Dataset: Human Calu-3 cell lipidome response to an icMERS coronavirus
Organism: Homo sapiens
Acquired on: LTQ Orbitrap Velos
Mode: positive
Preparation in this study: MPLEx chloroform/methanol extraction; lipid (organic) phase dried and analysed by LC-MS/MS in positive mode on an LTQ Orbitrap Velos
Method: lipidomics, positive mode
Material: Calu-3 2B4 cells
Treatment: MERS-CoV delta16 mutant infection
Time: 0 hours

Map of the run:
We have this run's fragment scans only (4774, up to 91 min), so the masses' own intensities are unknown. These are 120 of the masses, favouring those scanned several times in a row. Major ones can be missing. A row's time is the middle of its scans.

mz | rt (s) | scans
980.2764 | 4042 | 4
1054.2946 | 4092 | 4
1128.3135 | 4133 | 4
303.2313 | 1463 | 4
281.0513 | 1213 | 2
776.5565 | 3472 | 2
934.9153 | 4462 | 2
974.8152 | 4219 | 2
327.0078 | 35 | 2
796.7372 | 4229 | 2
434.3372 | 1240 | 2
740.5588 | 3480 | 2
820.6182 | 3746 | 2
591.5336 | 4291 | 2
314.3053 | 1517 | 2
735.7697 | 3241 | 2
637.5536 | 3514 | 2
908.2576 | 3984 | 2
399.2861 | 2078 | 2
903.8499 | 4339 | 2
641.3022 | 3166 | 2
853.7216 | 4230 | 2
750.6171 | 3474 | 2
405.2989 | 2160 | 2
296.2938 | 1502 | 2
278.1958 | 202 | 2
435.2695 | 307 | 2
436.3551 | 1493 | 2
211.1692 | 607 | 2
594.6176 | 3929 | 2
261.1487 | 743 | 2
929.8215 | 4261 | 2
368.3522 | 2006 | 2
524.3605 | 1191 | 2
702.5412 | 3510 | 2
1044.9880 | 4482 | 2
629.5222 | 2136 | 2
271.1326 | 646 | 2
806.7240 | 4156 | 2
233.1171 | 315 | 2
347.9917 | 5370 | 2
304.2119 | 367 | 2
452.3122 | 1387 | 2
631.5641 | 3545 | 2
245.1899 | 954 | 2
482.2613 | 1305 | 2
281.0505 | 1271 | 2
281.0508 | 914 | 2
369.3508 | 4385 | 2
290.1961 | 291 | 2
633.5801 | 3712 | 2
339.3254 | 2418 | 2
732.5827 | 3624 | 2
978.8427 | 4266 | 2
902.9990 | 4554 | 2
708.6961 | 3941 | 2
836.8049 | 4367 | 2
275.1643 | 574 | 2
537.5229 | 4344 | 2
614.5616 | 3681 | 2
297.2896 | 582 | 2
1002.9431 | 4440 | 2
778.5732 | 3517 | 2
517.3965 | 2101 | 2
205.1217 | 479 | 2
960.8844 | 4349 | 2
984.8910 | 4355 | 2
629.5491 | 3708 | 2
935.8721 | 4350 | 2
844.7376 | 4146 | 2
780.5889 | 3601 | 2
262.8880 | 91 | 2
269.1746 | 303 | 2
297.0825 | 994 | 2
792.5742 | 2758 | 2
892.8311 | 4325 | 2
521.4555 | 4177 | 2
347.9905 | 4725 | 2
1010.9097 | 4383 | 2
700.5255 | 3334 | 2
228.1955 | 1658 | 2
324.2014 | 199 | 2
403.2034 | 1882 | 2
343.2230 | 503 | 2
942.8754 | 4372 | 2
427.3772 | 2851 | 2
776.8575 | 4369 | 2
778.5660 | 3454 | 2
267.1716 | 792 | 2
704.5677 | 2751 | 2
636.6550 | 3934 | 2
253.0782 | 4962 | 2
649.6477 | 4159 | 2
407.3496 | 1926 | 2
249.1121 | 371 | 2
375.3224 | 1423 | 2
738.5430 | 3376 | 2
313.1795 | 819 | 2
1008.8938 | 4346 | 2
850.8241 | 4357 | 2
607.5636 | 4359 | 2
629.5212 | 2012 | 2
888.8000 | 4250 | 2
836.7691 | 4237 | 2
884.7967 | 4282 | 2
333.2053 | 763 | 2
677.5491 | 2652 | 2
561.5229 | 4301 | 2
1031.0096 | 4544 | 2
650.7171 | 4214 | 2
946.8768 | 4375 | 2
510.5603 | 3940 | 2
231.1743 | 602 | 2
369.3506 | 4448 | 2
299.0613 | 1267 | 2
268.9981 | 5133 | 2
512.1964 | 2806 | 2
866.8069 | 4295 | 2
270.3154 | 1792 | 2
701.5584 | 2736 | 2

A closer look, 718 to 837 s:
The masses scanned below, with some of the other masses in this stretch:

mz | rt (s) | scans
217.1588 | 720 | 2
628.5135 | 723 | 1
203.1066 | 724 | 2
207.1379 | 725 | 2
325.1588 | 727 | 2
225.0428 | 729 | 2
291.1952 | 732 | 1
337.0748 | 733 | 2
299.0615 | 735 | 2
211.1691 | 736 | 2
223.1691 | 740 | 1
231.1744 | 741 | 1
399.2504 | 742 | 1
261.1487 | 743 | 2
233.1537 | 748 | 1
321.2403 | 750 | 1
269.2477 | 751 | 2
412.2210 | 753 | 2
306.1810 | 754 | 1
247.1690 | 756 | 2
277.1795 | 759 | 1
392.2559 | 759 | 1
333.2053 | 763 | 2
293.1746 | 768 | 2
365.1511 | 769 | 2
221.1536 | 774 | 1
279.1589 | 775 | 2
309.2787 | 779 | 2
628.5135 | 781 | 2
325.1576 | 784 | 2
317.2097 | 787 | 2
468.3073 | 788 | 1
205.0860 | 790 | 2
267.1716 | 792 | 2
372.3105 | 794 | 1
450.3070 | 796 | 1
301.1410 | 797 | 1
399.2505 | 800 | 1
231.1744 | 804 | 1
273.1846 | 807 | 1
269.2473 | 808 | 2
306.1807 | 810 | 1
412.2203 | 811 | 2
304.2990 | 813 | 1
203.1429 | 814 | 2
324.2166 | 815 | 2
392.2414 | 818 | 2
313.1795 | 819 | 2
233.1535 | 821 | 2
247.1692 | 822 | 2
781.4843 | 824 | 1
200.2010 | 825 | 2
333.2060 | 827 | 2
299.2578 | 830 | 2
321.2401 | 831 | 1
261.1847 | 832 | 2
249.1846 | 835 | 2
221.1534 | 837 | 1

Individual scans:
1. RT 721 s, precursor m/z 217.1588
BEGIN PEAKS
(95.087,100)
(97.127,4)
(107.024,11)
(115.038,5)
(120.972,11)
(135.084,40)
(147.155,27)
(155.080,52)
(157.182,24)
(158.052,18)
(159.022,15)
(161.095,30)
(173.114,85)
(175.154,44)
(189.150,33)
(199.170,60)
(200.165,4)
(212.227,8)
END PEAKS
The ion is C15H21O+. A better scan would help confirm this. Much of the strong signal is not assigned to this ion.

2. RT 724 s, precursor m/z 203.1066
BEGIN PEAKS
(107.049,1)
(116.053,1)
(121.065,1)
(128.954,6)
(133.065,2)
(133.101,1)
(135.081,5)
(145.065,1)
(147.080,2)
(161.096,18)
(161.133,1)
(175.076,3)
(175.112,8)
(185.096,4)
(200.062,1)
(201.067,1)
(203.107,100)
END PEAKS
The ion is C13H15O2+. (p = 0.97).
Fragment ions:
  203.107 = C13H15O2+ precursor
  185.096 = C13H13O+ loss of H2O
  175.112 = C12H15O+ loss of CO
  175.076 = C11H11O2+ loss of C2H4
  161.096 = C11H13O+ loss of C2H2O
  147.080 = C10H11O+ loss of C3H4O
  145.065 = C10H9O+ loss of C3H6O
  135.081 = C9H11O+ loss of C4H4O
  133.101 = C10H13+ loss of C3H2O2
  133.065 = C9H9O+ loss of C4H6O

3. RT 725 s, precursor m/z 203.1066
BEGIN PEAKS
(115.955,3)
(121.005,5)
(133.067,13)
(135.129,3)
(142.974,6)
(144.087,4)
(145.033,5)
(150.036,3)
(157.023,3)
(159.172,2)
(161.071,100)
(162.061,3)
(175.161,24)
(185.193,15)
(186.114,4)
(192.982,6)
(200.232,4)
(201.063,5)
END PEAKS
The ion is C13H15O2+. A better scan would help confirm this. Much of the strong signal is not assigned to this ion.

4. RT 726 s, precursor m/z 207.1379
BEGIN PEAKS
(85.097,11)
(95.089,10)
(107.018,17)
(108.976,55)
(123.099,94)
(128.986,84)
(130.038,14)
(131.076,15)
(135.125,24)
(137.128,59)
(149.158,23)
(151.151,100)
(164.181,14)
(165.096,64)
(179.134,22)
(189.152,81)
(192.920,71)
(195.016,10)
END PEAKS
The ion is C13H19O2+. A better scan would help confirm this. Much of the strong signal is not assigned to this ion.

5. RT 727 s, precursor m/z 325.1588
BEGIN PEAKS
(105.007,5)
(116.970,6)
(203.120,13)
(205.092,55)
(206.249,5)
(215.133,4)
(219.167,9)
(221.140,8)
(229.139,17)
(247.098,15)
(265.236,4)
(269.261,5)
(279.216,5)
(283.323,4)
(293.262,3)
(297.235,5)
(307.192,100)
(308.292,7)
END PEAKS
The ion is C24H21O+. A better scan would help confirm this. Much of the strong signal is not assigned to this ion.

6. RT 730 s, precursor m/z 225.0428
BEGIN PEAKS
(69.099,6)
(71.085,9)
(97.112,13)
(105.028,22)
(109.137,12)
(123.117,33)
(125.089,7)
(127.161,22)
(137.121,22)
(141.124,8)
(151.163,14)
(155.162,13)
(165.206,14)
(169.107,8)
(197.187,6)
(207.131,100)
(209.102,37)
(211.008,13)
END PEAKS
Fragments with one fitting formula: 71.085 C5H11+.

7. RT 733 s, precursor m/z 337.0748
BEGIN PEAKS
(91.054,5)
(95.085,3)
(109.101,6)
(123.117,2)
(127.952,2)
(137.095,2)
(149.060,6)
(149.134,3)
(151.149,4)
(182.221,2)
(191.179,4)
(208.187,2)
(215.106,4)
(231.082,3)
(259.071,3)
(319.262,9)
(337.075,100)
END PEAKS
Fragments with one fitting formula: 109.101 C8H13+, 95.085 C7H11+, 91.054 C7H7+.

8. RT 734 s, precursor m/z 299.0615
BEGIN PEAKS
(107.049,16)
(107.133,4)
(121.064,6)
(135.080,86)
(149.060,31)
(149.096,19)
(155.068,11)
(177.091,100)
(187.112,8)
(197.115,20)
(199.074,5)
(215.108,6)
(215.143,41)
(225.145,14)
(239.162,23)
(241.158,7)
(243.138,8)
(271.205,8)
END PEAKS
No annotation.

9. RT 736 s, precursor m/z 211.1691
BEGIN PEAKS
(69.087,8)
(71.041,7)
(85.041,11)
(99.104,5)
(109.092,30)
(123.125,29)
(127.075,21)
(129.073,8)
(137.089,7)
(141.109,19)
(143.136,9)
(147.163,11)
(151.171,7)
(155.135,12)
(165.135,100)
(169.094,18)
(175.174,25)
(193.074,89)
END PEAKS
Tentative composition C13H23O2+. Much of the strong signal is not assigned to this ion.

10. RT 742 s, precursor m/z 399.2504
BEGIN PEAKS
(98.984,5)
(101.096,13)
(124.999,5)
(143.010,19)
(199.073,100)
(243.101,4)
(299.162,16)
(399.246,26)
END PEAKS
[M+H]+ of C18H39O7P. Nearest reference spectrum Tri(butoxyethyl)phosphate, O(CCCC)CCOP(=O)(OCCOCCCC)OCCOCCCC; the fit is partial, so an isomer is as likely. Compound class: Organic phosphoric acids and derivatives.
Fragment ions:
  399.246 = C18H40O7P+ precursor
  299.162 = C12H28O6P+ loss of C6H12O
  199.073 = C6H16O5P+
  143.010 = C2H8O5P+
  124.999 = C2H6O4P+

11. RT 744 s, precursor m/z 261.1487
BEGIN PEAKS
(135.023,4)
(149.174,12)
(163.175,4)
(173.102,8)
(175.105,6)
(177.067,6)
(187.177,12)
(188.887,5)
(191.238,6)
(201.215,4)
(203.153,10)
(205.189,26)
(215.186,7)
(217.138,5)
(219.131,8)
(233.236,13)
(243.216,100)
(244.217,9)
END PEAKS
The ion is C16H21O3+. A better scan would help confirm this. Much of the strong signal is not assigned to this ion.

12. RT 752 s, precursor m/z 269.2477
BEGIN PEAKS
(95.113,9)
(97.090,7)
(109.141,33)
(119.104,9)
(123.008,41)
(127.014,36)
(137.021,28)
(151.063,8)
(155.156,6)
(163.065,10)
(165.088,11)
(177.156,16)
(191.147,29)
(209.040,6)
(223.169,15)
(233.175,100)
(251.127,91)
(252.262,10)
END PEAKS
The ion is C17H33O2+. A better scan would help confirm this. Much of the strong signal is not assigned to this ion.

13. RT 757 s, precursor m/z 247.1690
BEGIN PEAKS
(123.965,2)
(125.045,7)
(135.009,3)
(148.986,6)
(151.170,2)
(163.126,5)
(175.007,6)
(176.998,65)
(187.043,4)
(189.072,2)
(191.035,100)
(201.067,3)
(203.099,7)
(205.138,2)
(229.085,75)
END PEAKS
The ion is C16H23O2+. A better scan would help confirm this. Much of the strong signal is not assigned to this ion.

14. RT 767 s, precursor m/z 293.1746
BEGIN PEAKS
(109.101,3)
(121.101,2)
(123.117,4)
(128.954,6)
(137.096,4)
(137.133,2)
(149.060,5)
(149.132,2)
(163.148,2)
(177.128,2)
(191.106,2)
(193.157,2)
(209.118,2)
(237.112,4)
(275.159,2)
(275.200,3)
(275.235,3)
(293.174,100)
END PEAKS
Tentative composition C17H25O4+. (p = 0.60).
Fragment ions:
  293.174 = C17H25O4+ precursor
  237.112 = C13H17O4+ loss of C4H8
  209.118 = C12H17O3+ loss of C5H8O
  191.106 = C12H15O2+ loss of C5H10O2
  177.128 = C12H17O+ loss of C5H8O3
  163.148 = C12H19+ loss of C5H6O4
  149.132 = C11H17+ loss of C6H8O4
  149.060 = C9H9O2+ loss of C8H16O2
  137.133 = C10H17+ loss of C7H8O4
  137.096 = C9H13O+ loss of C8H12O3
  123.117 = C9H15+ loss of C8H10O4
  121.101 = C9H13+ loss of C8H12O4
  109.101 = C8H13+ loss of C9H12O4

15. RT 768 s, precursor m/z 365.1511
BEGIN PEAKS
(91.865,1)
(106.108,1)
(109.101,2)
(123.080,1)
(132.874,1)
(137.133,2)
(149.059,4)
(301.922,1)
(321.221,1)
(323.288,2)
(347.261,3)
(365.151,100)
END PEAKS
Tentative composition C24H22NaO2+. This ion alone may not settle the call.

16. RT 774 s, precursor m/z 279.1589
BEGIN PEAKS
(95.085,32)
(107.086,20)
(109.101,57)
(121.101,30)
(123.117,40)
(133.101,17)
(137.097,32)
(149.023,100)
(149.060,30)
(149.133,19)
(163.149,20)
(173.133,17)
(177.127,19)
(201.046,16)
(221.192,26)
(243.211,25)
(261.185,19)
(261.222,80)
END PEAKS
Ion C16H23O4+, likely [M+H]+ of C16H22O4; structure open. (p = 1.00). Class: Benzene and substituted derivatives.
Fragment ions:
  177.127 = C12H17O+ loss of C4H6O3
  173.133 = C13H17+ loss of C3H6O4
  163.149 = C12H19+ loss of C4H4O4
  149.133 = C11H17+ loss of C5H6O4
  149.060 = C9H9O2+ loss of C7H14O2
  149.023 = C8H5O3+ loss of C8H18O
  137.097 = C9H13O+ loss of C7H10O3
  133.101 = C10H13+ loss of C6H10O4
  123.117 = C9H15+ loss of C7H8O4
  121.101 = C9H13+ loss of C7H10O4
  109.101 = C8H13+ loss of C8H10O4
  107.086 = C8H11+ loss of C8H12O4
  95.085 = C7H11+ loss of C9H12O4
Possible structures for C16H22O4 [M+H]+ (probability):
  Dibutyl phthalate, CCCCOC(=O)c1ccccc1C(=O)OCCCC, p=28%
  Diisobutyl phthalate, CC(C)COC(=O)c1ccccc1C(=O)OCC(C)C, p=9%
  di-sec-butyl phthalate, CCC(C)OC(=O)c1ccccc1C(=O)OC(C)CC, p=4%
  Octyl hydrogen phthalate, CCCCCCCCOC(=O)c1ccccc1C(=O)O, p=3%
  Di-tert-butyl phthalate, CC(C)(C)OC(=O)c1ccccc1C(=O)OC(C)(C)C, p=3%
  not listed, p=53%

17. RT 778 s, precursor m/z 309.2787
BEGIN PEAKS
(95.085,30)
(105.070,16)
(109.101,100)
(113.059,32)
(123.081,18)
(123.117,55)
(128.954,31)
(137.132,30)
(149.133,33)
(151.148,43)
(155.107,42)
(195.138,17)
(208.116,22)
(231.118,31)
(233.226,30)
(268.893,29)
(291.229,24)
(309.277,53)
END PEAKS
Ion C20H37O2+, likely [M+H]+ of C20H36O2; structure open. (p = 0.86).
Fragment ions:
  309.277 = C20H37O2+ precursor
  233.226 = C17H29+ loss of C3H8O2
  195.138 = C12H19O2+ loss of C8H18
  155.107 = C9H15O2+ loss of C11H22
  151.148 = C11H19+ loss of C9H18O2
  149.133 = C11H17+ loss of C9H20O2
  137.132 = C10H17+ loss of C10H20O2
  123.117 = C9H15+ loss of C11H22O2
  123.081 = C8H11O+ loss of C12H26O
  113.059 = C6H9O2+ loss of C14H28
  109.101 = C8H13+
  105.070 = C8H9+
  95.085 = C7H11+

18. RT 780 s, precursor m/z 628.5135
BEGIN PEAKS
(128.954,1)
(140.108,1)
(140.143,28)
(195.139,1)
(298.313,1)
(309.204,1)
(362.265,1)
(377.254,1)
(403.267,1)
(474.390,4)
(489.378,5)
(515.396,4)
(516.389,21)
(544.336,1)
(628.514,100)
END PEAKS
Tentative formulas, best first: C36H70NO7+ 0.86. Under C36H70NO7+: assigned ions: 516.389 C28H54NO7+, 515.396 C29H55O7+, 489.378 C27H53O7+, 377.254 C19H37O7+, 195.139 C12H19O2+, 140.143 C9H18N+.

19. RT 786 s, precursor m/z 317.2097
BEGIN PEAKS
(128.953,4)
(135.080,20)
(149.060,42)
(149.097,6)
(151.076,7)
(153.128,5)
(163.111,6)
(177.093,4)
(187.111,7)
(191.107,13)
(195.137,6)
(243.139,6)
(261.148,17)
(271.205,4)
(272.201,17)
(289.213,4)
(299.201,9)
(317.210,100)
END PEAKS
Ion C20H29O3+, likely [M+H]+ of C20H28O3; structure open. (p = 0.80).
Fragment ions:
  317.210 = C20H29O3+ precursor
  299.201 = C20H27O2+ loss of H2O
  271.205 = C19H27O+ loss of CH2O2
  261.148 = C16H21O3+ loss of C4H8
  243.139 = C16H19O2+ loss of C4H10O
  195.137 = C12H19O2+ loss of C8H10O
  191.107 = C12H15O2+ loss of C8H14O
  187.111 = C13H15O+ loss of C7H14O2
  163.111 = C11H15O+ loss of C9H14O2
  153.128 = C10H17O+ loss of C10H12O2
  151.076 = C9H11O2+ loss of C11H18O
  149.097 = C10H13O+ loss of C10H16O2
  149.060 = C9H9O2+ loss of C11H20O
  135.080 = C9H11O+ loss of C11H18O2

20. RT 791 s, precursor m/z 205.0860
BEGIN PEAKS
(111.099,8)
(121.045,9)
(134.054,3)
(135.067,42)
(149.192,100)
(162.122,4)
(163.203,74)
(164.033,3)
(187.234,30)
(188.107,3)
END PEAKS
Tentative composition C12H13O3+. A better scan would help confirm this. Much of the strong signal is not assigned to this ion.

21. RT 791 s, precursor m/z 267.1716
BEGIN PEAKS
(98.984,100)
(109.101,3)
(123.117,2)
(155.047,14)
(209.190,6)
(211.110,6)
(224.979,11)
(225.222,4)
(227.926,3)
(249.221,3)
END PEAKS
[M+H]+ of C12H27O4P, probably Tributyl phosphate, CCCCOP(=O)(OCCCC)OCCCC. (p = 0.89). Class: Organic phosphoric acids and derivatives.
Fragment ions:
  211.110 = C8H20O4P+ loss of C4H8
  155.047 = C4H12O4P+ loss of C8H16
  98.984 = H4O4P+ loss of C12H24
Possible structures for C12H27O4P [M+H]+ (probability):
  Tributyl phosphate, CCCCOP(=O)(OCCCC)OCCCC, p=89%
  not listed, p=11%

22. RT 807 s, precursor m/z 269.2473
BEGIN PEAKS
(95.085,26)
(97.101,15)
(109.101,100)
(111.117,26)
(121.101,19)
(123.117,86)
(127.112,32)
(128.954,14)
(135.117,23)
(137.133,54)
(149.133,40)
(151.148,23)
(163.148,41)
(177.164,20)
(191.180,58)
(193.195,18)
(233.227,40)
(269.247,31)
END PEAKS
Ion C17H33O2+, likely [M+H]+ of C17H32O2; structure open. (p = 0.85).
Fragment ions:
  269.247 = C17H33O2+ precursor
  233.227 = C17H29+ loss of 2 H2O
  193.195 = C14H25+ loss of C3H8O2
  191.180 = C14H23+
  151.148 = C11H19+ loss of C6H14O2
  137.133 = C10H17+ loss of C7H16O2
  135.117 = C10H15+
  127.112 = C8H15O+ loss of C9H18O
  123.117 = C9H15+ loss of C8H18O2
  121.101 = C9H13+
  111.117 = C8H15+ loss of C9H18O2
  109.101 = C8H13+ loss of C9H20O2
  97.101 = C7H13+ loss of C10H20O2
  95.085 = C7H11+ loss of C10H22O2

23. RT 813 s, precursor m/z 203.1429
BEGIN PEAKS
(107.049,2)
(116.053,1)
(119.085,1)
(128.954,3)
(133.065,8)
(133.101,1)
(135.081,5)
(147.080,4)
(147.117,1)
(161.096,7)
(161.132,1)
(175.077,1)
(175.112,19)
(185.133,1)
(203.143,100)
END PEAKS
Tentative composition C14H19O+. (p = 0.85).
Fragment ions:
  203.143 = C14H19O+ precursor
  175.112 = C12H15O+ loss of C2H4
  161.096 = C11H13O+ loss of C3H6
  147.117 = C11H15+ loss of C3H4O
  147.080 = C10H11O+ loss of C4H8
  135.081 = C9H11O+ loss of C5H8
  133.101 = C10H13+ loss of C4H6O
  133.065 = C9H9O+ loss of C5H10
  107.049 = C7H7O+ loss of C7H12

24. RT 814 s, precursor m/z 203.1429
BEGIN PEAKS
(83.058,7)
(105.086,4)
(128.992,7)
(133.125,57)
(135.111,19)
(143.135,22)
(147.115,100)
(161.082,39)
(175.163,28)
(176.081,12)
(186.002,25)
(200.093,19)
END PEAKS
Tentative composition C14H19O+. A better scan would help confirm this. Much of the strong signal is not assigned to this ion.

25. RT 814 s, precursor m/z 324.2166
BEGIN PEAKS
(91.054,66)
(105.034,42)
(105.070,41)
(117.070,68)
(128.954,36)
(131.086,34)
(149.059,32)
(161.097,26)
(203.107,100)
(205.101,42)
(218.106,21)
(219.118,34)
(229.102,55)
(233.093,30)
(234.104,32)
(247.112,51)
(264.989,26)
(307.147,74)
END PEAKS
Tentative composition C18H30NO4+. Much of the strong signal is not assigned to this ion.

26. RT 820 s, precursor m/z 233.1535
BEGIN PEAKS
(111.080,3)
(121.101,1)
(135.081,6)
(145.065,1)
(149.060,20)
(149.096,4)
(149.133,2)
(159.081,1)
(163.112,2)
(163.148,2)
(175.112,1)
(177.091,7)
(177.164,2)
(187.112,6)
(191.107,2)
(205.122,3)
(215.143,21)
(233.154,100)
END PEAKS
Ion C15H21O2+, likely [M+H]+ of C15H20O2; structure open. (p = 0.87).
Fragment ions:
  233.154 = C15H21O2+ precursor
  215.143 = C15H19O+ loss of H2O
  205.122 = C13H17O2+ loss of C2H4
  191.107 = C12H15O2+ loss of C3H6
  187.112 = C13H15O+ loss of C2H6O
  177.164 = C13H21+ loss of C2O2
  177.091 = C11H13O2+ loss of C4H8
  175.112 = C12H15O+ loss of C3H6O
  163.148 = C12H19+ loss of C3H2O2
  163.112 = C11H15O+ loss of C4H6O
  159.081 = C11H11O+ loss of C4H10O
  149.133 = C11H17+ loss of C4H4O2
  149.096 = C10H13O+ loss of C5H8O
  149.060 = C9H9O2+ loss of C6H12
  145.065 = C10H9O+ loss of C5H12O
  135.081 = C9H11O+ loss of C6H10O
  121.101 = C9H13+ loss of C6H8O2
  111.080 = C7H11O+ loss of C8H10O

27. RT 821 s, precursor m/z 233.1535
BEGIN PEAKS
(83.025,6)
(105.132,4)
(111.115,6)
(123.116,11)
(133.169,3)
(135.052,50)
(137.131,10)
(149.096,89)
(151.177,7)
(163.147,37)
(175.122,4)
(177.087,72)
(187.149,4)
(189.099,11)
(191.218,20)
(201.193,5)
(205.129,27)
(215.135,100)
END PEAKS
Tentative composition C15H21O2+. Much of the strong signal is not assigned to this ion.

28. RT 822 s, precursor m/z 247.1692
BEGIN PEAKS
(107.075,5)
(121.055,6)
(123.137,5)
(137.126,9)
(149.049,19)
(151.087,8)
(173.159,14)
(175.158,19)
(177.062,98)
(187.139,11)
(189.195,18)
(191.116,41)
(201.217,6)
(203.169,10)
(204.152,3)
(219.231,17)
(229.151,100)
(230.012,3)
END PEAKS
The ion is C16H23O2+. A better scan would help confirm this. Much of the strong signal is not assigned to this ion.

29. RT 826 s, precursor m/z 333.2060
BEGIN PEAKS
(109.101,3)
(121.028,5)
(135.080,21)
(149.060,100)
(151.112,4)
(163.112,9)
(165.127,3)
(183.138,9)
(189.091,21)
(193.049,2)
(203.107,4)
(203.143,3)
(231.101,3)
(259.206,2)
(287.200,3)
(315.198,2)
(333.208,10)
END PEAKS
The ion is C20H29O4+. (p = 0.99).
Fragment ions:
  333.208 = C20H29O4+ precursor
  189.091 = C12H13O2+ loss of C8H16O2
  183.138 = C11H19O2+ loss of C9H10O2
  163.112 = C11H15O+ loss of C9H14O3
  151.112 = C10H15O+ loss of C10H14O3
  149.060 = C9H9O2+ loss of C11H20O2
  135.080 = C9H11O+ loss of C11H18O3
  121.028 = C7H5O2+

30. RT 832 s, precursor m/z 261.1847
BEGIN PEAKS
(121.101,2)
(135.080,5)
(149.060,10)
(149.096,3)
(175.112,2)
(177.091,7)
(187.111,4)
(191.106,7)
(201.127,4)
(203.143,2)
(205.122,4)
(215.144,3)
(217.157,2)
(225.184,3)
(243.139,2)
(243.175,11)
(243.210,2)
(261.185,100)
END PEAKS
Ion C17H25O2+, likely [M+H]+ of C17H24O2; structure open. (p = 0.83).
Fragment ions:
  261.185 = C17H25O2+ precursor
  243.175 = C17H23O+ loss of H2O
  215.144 = C15H19O+ loss of C2H6O
  205.122 = C13H17O2+ loss of C4H8
  203.143 = C14H19O+ loss of C3H6O
  201.127 = C14H17O+ loss of C3H8O
  191.106 = C12H15O2+ loss of C5H10
  187.111 = C13H15O+ loss of C4H10O
  177.091 = C11H13O2+ loss of C6H12
  175.112 = C12H15O+ loss of C5H10O
  149.096 = C10H13O+ loss of C7H12O
  149.060 = C9H9O2+ loss of C8H16
  135.080 = C9H11O+ loss of C8H14O
  121.101 = C9H13+ loss of C8H12O2

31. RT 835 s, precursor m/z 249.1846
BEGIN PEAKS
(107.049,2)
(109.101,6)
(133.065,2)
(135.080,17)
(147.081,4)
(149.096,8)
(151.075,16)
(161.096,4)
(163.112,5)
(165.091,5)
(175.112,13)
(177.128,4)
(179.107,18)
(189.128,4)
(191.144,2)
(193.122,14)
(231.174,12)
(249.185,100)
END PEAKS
Ion C16H25O2+, likely [M+H]+ of C16H24O2; structure open. (p = 0.98).
Fragment ions:
  249.185 = C16H25O2+ precursor
  231.174 = C16H23O+ loss of H2O
  193.122 = C12H17O2+ loss of C4H8
  191.144 = C13H19O+ loss of C3H6O
  189.128 = C13H17O+ loss of C3H8O
  179.107 = C11H15O2+ loss of C5H10
  177.128 = C12H17O+ loss of C4H8O
  175.112 = C12H15O+ loss of C4H10O
  165.091 = C10H13O2+ loss of C6H12
  163.112 = C11H15O+ loss of C5H10O
  161.096 = C11H13O+ loss of C5H12O
  151.075 = C9H11O2+ loss of C7H14
  149.096 = C10H13O+ loss of C6H12O
  147.081 = C10H11O+ loss of C6H14O
  135.080 = C9H11O+ loss of C7H14O
  133.065 = C9H9O+ loss of C7H16O
  109.101 = C8H13+ loss of C8H12O2
  107.049 = C7H7O+ loss of C9H18O

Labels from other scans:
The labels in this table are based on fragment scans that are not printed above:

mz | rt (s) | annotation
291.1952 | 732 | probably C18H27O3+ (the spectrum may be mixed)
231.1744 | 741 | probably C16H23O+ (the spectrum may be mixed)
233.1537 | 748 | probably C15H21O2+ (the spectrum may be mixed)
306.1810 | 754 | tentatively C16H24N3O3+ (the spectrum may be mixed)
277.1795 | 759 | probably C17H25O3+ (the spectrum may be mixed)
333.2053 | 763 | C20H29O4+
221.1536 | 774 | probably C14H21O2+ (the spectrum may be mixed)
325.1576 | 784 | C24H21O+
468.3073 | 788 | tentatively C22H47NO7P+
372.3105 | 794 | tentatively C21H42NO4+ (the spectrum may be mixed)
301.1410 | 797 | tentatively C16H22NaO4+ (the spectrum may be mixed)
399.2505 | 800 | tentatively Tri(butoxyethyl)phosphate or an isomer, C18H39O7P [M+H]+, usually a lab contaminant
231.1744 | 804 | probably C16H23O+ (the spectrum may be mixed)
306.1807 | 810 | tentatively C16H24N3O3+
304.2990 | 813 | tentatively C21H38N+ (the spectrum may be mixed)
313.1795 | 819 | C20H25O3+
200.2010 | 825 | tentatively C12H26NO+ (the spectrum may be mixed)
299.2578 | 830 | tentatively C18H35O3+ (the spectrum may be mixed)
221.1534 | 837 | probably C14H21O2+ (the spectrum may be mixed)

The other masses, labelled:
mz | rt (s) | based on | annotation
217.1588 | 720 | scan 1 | probably C15H21O+ (the spectrum may be mixed)
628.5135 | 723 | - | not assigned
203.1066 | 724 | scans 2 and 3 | C13H15O2+
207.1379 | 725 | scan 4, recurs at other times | probably C13H19O2+ (the spectrum may be mixed) (perhaps background, or a peak's tail)
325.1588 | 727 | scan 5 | probably C24H21O+ (the spectrum may be mixed)
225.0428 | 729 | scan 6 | not assigned
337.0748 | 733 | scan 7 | not assigned
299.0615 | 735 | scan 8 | not assigned
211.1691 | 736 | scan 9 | tentatively C13H23O2+ (the spectrum may be mixed)
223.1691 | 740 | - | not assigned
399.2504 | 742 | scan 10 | tentatively Tri(butoxyethyl)phosphate or an isomer, C18H39O7P [M+H]+, usually a lab contaminant
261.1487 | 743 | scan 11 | probably C16H21O3+ (the spectrum may be mixed)
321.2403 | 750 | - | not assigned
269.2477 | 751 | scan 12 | probably C17H33O2+ (the spectrum may be mixed)
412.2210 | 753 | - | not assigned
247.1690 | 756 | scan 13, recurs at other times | probably C16H23O2+ (the spectrum may be mixed) (perhaps background, or a peak's tail)
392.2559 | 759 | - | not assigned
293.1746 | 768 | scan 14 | tentatively C17H25O4+
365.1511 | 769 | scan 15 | tentatively C24H22NaO2+
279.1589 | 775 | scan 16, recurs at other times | probably C16H22O4 [M+H]+ (perhaps background, or a peak's tail)
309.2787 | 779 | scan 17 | probably C20H36O2 [M+H]+
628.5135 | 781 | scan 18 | not assigned
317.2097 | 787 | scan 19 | probably C20H28O3 [M+H]+
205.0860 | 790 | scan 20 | tentatively C12H13O3+ (the spectrum may be mixed)
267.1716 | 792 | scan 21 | likely Tributyl phosphate, C12H27O4P [M+H]+, usually a lab contaminant
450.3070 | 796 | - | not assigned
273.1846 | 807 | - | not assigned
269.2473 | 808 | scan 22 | probably C17H32O2 [M+H]+
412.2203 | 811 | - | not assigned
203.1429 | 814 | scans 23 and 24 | tentatively C14H19O+
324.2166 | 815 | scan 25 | tentatively C18H30NO4+ (the spectrum may be mixed)
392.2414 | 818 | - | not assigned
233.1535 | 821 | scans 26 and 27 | probably C15H20O2 [M+H]+
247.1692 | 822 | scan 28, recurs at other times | probably C16H23O2+ (the spectrum may be mixed) (perhaps background, or a peak's tail)
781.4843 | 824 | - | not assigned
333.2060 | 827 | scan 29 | C20H29O4+
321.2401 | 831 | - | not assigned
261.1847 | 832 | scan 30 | probably C17H24O2 [M+H]+
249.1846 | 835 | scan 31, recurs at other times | probably C16H24O2 [M+H]+ (perhaps background, or a peak's tail)